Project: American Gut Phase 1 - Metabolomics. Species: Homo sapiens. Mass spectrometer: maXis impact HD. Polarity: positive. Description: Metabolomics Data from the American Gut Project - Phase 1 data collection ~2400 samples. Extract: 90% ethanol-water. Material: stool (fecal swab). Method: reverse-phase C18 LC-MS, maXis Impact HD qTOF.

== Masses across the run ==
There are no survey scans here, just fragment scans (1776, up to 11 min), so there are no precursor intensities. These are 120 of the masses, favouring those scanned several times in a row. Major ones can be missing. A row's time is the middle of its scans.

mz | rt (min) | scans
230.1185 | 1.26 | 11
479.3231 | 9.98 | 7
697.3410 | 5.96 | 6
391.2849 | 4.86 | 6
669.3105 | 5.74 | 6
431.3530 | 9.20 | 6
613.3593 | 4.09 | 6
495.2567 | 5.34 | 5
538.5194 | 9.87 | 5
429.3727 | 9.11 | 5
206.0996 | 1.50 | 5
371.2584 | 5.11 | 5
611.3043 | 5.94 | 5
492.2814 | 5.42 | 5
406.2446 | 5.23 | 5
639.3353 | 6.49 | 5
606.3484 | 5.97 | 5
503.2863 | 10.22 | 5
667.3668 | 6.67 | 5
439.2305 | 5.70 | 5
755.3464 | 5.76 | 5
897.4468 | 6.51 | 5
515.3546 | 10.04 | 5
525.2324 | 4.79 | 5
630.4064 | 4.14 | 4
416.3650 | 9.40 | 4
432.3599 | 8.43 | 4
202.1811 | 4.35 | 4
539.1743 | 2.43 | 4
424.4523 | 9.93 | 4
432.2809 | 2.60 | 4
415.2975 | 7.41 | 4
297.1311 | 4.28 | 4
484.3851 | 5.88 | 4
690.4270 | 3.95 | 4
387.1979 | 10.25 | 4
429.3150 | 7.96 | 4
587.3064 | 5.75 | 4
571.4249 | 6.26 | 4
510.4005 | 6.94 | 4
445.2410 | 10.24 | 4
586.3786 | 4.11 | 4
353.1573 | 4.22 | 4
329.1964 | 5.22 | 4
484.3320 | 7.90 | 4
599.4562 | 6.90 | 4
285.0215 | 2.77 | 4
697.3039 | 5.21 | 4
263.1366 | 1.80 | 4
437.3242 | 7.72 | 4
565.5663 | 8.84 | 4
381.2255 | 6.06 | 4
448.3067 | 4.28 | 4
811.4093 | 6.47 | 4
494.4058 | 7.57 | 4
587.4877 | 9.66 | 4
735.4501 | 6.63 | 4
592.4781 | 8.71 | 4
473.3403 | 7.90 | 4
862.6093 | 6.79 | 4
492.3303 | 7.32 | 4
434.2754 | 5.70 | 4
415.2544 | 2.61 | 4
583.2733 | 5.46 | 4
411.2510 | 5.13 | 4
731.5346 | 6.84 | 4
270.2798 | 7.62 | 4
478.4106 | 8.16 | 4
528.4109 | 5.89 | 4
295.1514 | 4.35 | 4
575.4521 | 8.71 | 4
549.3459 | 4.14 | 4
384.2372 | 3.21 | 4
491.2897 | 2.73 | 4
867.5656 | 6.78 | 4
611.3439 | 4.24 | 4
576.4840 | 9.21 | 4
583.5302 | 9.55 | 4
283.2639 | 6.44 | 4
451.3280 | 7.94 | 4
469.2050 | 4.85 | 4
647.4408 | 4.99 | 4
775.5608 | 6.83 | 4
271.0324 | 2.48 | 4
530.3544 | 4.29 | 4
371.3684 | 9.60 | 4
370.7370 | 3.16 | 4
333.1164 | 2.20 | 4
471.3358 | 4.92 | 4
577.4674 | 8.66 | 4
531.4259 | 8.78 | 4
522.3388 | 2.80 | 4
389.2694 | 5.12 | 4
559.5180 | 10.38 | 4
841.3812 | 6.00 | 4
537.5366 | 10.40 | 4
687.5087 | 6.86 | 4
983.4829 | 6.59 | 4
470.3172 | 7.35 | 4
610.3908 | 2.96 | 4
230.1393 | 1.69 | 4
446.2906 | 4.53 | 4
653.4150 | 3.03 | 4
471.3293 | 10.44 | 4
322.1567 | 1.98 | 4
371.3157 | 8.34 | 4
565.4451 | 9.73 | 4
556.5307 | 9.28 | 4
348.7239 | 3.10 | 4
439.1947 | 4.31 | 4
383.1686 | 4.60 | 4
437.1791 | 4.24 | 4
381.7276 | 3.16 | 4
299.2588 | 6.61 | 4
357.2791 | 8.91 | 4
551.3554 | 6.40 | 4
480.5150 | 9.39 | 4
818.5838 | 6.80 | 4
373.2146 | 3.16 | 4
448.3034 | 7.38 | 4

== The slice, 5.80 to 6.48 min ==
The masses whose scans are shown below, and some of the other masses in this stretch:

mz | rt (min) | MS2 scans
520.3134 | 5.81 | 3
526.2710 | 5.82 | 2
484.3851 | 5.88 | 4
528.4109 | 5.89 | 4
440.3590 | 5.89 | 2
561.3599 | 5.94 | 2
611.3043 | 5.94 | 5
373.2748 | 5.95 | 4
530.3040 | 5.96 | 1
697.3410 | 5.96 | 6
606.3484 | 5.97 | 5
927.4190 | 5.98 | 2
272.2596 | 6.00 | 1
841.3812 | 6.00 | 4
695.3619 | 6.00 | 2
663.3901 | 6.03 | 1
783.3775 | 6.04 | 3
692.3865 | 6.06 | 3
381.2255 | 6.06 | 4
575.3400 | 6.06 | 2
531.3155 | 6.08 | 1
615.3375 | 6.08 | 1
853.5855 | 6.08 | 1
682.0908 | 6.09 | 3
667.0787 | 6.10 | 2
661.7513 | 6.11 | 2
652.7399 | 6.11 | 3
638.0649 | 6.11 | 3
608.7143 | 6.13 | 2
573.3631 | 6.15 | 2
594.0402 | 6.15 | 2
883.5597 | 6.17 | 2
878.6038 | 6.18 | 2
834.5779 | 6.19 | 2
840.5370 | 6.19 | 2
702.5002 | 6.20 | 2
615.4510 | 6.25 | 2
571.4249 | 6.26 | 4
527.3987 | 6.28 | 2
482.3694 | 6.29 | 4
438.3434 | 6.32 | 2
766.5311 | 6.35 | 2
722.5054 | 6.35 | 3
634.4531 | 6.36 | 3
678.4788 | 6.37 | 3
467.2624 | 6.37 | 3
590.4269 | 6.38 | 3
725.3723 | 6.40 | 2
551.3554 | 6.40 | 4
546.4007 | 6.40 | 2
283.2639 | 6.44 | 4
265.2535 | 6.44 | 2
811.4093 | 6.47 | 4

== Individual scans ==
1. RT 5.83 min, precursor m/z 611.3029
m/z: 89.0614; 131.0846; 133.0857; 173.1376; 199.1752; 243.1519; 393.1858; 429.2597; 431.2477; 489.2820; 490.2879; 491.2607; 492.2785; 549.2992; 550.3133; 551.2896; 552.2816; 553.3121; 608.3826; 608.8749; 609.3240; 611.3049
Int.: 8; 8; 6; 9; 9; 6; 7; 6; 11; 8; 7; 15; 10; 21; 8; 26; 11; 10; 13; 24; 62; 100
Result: Best ion formula, uncertain: C29H48NaO12+. A better scan would help confirm this.

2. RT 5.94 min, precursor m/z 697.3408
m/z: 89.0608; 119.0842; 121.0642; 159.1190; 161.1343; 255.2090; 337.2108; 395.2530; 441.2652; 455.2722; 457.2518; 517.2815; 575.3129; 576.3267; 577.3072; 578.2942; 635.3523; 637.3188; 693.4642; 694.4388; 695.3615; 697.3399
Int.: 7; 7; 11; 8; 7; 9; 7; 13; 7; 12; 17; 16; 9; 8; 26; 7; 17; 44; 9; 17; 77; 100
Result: Best ion formula, uncertain: C33H54NaO14+. A better scan would help confirm this.

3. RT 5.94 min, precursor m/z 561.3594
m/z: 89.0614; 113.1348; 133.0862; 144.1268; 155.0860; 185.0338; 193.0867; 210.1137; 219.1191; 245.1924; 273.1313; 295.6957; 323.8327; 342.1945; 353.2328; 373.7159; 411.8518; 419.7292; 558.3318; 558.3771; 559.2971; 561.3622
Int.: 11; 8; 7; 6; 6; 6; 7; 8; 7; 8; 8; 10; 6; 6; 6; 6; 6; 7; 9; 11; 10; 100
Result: The ion is C27H54NaO10+. This ion alone may not settle the call.

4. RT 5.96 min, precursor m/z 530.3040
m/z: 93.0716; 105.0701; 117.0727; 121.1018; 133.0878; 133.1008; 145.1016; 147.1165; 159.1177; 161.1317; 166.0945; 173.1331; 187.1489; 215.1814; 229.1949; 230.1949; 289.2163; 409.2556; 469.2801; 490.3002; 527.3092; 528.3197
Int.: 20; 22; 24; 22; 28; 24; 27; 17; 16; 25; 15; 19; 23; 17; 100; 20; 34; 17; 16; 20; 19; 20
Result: Fragments with one fitting formula: 173.1331 C13H17+, 161.1317 C12H17+, 147.1165 C11H15+, 145.1016 C11H13+, 121.1018 C9H13+, 105.0701 C8H9+. Formula: undetermined. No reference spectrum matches.

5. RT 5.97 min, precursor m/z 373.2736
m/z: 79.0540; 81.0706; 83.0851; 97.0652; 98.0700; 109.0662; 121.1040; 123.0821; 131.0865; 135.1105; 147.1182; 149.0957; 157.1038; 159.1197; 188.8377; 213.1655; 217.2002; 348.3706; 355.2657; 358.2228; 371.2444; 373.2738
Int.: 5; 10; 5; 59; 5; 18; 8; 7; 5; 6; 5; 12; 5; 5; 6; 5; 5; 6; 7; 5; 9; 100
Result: The ion is C24H37O3+. Likely class: Steroids and steroid derivatives.
Peak formulas, by exact mass: m/z 79.0540 C6H7+; m/z 81.0706 C6H9+; m/z 83.0851 C6H11+; m/z 97.0652 C6H9O+; m/z 149.0957 C10H13O+; m/z 373.2738 C24H37O3+ (precursor)
Ranked candidates for C24H36O3 [M+H]+: CC(=O)OCC(C)C1CCC2C3CCC4=CC(=O)CCC4(C)C3CCC12C, p=0.09; CC(C)OCC(=O)C1CCC2C3CCC4=CC(=O)CCC4(C)C3CCC12C, p=0.05; CCC(OC(C)=O)C1CCC2C3CCC4=CC(=O)CCC4(C)C3CCC12C, p=0.05; CC(C1OCCO1)C1CCC2C3CCC4=CC(=O)CCC4(C)C3CCC12C, p=0.04; COC(=O)CC(C)C1CCC2C3CCC4=CC(=O)CCC4(C)C3CCC12C, p=0.03; none of these, p=0.74

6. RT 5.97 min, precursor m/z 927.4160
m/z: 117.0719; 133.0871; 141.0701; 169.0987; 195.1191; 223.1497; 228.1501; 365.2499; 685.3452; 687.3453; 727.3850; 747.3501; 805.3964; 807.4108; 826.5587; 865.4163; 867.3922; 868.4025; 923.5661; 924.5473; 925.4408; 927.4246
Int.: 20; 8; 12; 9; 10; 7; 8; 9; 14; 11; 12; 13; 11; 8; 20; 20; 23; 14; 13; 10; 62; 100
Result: Best ion formula, uncertain: C43H68NaO20+. A better scan would help confirm this.
Peak formulas, by exact mass: m/z 141.0701 C11H9+; m/z 228.1501 C16H20O+•; m/z 687.3453 C30H55O17+; m/z 747.3501 C37H56NaO14+; m/z 865.4163 C42H66NaO17+ (loss of CH2O3); m/z 867.3922 C41H64NaO18+ (loss of C2H4O2); m/z 927.4246 C43H68NaO20+ (precursor)

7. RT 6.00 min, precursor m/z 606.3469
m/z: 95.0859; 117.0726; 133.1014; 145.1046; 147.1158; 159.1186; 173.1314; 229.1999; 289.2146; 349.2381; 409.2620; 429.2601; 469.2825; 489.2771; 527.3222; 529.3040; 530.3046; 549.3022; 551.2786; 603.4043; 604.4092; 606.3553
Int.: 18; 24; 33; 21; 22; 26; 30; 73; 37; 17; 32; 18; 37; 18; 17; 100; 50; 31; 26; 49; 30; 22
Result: Best ion formula, uncertain: C29H52NO12+. A better scan would help confirm this.

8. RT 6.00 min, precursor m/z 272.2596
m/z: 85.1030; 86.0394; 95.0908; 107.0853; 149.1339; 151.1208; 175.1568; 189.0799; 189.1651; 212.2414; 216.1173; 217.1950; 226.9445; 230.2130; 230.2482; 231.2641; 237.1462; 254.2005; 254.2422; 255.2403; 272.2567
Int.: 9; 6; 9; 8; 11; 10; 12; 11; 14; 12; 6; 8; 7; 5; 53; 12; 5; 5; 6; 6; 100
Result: The ion is C16H34NO2+. A better scan would help confirm this.

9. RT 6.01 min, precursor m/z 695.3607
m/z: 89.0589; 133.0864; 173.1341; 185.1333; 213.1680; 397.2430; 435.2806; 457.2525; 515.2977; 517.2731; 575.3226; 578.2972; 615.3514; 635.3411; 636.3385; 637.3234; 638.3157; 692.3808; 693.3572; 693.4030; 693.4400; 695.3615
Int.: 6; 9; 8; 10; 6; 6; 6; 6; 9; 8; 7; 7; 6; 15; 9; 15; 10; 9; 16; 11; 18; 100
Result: Best ion formula, uncertain: C34H56NaO13+. A better scan would help confirm this.

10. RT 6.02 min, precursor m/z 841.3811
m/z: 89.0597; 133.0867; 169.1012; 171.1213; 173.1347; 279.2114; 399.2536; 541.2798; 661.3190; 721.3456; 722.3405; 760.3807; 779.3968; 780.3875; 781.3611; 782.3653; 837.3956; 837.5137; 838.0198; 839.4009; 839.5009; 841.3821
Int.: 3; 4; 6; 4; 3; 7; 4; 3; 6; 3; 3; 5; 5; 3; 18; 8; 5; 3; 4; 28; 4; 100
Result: Best ion formula, uncertain: C39H62NaO18+. This ion alone may not settle the call.

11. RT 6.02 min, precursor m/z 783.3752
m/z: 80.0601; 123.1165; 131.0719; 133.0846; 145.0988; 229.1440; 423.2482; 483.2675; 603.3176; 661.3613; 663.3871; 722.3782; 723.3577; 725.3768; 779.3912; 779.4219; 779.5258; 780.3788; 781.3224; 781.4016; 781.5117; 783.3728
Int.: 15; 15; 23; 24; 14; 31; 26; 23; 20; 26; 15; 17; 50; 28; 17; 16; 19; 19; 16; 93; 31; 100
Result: Fragments with one fitting formula: 123.1165 C9H15+. Formula: undetermined. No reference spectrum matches.

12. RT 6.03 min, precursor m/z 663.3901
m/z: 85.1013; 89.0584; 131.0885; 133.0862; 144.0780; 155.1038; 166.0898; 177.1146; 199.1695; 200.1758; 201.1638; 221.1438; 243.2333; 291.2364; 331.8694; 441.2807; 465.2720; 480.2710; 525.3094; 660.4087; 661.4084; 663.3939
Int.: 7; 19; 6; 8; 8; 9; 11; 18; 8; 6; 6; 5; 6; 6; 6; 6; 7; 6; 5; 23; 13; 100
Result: Best ion formula, uncertain: C33H59O13+. A better scan would help confirm this.

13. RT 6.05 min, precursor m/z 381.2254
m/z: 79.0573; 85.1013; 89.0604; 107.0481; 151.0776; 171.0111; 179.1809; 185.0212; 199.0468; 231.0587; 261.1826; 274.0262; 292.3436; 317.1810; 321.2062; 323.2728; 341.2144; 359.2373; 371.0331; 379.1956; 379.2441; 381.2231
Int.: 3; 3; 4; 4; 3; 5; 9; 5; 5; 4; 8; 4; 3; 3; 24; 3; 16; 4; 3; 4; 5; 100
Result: Best ion formula, uncertain: C19H34NaO6+. A better scan would help confirm this.

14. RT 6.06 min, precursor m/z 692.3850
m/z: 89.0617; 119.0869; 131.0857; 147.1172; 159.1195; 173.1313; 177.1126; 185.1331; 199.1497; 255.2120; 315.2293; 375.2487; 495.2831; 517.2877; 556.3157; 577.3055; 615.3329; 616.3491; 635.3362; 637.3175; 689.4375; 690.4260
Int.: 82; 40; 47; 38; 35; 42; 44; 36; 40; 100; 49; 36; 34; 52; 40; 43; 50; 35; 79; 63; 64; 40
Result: Best ion formula, uncertain: C33H58NO14+. A better scan would help confirm this.

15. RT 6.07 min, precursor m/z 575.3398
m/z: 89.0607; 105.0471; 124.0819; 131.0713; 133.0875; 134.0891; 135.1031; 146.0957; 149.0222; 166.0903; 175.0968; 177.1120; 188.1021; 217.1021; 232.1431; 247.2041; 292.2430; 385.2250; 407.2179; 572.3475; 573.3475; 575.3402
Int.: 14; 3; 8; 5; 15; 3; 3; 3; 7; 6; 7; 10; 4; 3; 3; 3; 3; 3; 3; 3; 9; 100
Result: Fragments with one fitting formula: 146.0957 C10H12N+. Formula: undetermined. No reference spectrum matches.

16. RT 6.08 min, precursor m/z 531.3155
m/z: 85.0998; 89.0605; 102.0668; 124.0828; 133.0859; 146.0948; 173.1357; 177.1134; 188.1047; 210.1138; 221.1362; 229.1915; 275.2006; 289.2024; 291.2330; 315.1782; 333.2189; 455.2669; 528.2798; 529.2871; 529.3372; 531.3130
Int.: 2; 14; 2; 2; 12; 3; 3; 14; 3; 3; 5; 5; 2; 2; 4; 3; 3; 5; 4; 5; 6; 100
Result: Best ion formula, uncertain: C27H47O10+. A better scan would help confirm this.

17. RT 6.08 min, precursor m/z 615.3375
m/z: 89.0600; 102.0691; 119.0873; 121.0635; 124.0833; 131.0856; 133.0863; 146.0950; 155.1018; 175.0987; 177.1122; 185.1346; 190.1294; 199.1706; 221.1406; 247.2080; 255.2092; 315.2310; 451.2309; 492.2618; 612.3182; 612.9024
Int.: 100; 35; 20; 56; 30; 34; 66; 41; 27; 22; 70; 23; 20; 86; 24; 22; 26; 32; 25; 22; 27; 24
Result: Fragments with one fitting formula: 131.0856 C10H11+, 89.0600 C4H9O2+. Formula: undetermined. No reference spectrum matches.

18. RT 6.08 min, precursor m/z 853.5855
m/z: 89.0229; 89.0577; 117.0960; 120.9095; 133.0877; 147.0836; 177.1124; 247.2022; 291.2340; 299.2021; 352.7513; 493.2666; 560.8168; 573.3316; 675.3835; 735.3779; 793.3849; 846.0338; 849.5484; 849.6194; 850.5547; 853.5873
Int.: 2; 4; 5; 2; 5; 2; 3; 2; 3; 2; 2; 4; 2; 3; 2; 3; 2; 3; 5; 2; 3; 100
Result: Best ion formula, uncertain: C42H86NaO15+. This ion alone may not settle the call.

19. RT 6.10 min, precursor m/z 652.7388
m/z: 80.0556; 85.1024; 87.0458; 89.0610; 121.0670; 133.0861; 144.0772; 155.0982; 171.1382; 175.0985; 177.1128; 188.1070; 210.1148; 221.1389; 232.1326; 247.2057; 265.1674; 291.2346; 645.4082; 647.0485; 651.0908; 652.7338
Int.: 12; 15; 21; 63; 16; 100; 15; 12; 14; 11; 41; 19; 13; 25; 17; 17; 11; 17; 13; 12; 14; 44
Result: Fragments with one fitting formula: 171.1382 C10H19O2+. Formula: undetermined. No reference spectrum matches.

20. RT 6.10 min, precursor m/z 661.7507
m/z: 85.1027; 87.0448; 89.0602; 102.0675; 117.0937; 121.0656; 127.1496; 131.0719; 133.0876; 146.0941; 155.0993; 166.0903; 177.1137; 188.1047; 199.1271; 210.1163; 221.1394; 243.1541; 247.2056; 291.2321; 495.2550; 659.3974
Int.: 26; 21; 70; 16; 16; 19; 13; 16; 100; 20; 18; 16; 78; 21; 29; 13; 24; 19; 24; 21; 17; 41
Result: Fragments with one fitting formula: 121.0656 C8H9O+, 89.0602 C4H9O2+, 87.0448 C4H7O2+. Formula: undetermined. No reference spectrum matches.

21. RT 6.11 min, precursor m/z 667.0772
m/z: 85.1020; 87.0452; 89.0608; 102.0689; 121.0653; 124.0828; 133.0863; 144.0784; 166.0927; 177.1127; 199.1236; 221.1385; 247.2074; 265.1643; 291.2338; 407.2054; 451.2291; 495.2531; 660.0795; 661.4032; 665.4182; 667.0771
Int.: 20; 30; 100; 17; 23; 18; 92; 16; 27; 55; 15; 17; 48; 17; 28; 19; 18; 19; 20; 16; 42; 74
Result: Fragments with one fitting formula: 121.0653 C8H9O+. Formula: undetermined. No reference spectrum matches.

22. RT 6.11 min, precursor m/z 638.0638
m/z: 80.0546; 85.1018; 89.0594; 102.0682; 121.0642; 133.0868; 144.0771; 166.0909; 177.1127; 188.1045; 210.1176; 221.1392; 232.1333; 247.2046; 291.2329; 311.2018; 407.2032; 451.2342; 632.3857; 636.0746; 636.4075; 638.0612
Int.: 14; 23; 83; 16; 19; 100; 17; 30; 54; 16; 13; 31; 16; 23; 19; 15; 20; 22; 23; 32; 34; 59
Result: Fragments with one fitting formula: 89.0594 C4H9O2+, 85.1018 C6H13+. Formula: undetermined. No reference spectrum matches.

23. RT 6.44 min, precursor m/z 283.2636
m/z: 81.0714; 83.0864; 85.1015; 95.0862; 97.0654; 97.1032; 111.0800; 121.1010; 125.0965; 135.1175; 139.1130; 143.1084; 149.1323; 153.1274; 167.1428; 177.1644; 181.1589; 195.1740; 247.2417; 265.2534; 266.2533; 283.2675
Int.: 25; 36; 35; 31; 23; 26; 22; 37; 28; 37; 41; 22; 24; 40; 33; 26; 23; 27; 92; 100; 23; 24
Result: The ion is C18H35O2+.
Peak formulas, by exact mass: m/z 85.1015 C6H13+; m/z 95.0862 C7H11+; m/z 97.0654 C6H9O+; m/z 111.0800 C7H11O+; m/z 121.1010 C9H13+; m/z 125.0965 C8H13O+; m/z 135.1175 C10H15+; m/z 149.1323 C11H17+; m/z 153.1274 C10H17O+; m/z 167.1428 C11H19O+; m/z 181.1589 C12H21O+; m/z 195.1740 C13H23O+ (loss of C5H12O); m/z 247.2417 C18H31+ (loss of 2 H2O); m/z 265.2534 C18H33O+ (loss of H2O)

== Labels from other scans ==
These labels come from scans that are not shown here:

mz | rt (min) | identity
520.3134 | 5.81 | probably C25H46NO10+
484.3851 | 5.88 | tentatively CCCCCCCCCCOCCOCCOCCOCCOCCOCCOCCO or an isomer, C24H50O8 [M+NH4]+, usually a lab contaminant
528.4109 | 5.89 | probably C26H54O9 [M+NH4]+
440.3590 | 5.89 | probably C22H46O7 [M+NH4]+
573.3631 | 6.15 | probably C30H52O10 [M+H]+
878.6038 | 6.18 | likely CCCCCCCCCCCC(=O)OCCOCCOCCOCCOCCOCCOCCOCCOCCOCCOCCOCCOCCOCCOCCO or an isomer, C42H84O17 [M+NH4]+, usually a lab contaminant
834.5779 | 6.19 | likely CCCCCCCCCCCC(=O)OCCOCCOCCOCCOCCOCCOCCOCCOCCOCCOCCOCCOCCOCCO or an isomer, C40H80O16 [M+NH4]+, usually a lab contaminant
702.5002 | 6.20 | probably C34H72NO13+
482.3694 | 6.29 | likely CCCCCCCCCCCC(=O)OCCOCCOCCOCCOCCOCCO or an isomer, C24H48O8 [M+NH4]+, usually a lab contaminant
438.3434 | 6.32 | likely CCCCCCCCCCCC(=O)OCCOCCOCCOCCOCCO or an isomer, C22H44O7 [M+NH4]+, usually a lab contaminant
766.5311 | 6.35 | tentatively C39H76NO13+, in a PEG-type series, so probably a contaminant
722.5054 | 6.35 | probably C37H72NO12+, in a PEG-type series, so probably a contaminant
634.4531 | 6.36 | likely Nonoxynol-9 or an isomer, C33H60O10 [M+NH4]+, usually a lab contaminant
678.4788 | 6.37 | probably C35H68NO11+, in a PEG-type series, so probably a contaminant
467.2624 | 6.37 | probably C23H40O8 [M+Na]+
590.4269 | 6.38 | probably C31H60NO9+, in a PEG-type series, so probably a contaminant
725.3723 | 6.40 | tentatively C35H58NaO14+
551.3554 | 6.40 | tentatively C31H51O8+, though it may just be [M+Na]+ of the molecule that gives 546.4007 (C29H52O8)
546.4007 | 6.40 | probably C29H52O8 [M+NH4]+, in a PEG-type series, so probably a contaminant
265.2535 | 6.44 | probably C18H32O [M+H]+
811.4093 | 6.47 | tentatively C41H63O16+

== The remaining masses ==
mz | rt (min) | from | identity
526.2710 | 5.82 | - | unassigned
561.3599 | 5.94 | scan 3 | probably C27H54NaO10+
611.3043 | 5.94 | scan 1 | tentatively C29H48NaO12+
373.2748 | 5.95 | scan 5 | C24H37O3+
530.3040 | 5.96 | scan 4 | unassigned
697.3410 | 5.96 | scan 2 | tentatively C33H54NaO14+
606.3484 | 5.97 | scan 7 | tentatively C29H52NO12+
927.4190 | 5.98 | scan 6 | tentatively C43H68NaO20+
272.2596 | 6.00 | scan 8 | probably C16H34NO2+
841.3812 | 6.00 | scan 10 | tentatively C39H62NaO18+
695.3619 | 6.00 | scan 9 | tentatively C34H56NaO13+
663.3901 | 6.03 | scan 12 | tentatively C33H59O13+
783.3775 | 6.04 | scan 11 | unassigned
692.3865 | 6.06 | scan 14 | tentatively C33H58NO14+
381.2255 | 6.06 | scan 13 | tentatively C19H34NaO6+
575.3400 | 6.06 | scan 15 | unassigned
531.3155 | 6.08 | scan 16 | tentatively C27H47O10+
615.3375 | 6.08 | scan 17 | unassigned
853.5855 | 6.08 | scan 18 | tentatively C42H86NaO15+
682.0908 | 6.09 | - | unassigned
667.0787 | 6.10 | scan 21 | unassigned
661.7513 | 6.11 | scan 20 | unassigned
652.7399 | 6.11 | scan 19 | unassigned
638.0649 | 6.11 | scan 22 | unassigned
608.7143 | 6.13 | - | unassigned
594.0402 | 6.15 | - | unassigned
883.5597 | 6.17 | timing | probably [M+Na]+ of the molecule that gives 878.6038 (C42H84O17), usually a lab contaminant
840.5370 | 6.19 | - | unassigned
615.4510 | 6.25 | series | likely a PEG-type polymer or detergent, in a series 44.026 Da apart in neutral mass
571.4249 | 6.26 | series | likely a PEG-type polymer or detergent, in a series 44.026 Da apart in neutral mass
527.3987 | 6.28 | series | likely a PEG-type polymer or detergent, in a series 44.026 Da apart in neutral mass
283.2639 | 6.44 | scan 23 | C18H35O2+

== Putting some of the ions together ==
- At 6.18 min, 2 masses probably come from one molecule, likely CCCCCCCCCCCC(=O)OCCOCCOCCOCCOCCOCCOCCOCCOCCOCCOCCOCCOCCOCCOCCO or an isomer (C42H84O17), usually a lab contaminant: 878.6038 [M+NH4]+ and 883.5597 [M+Na]+.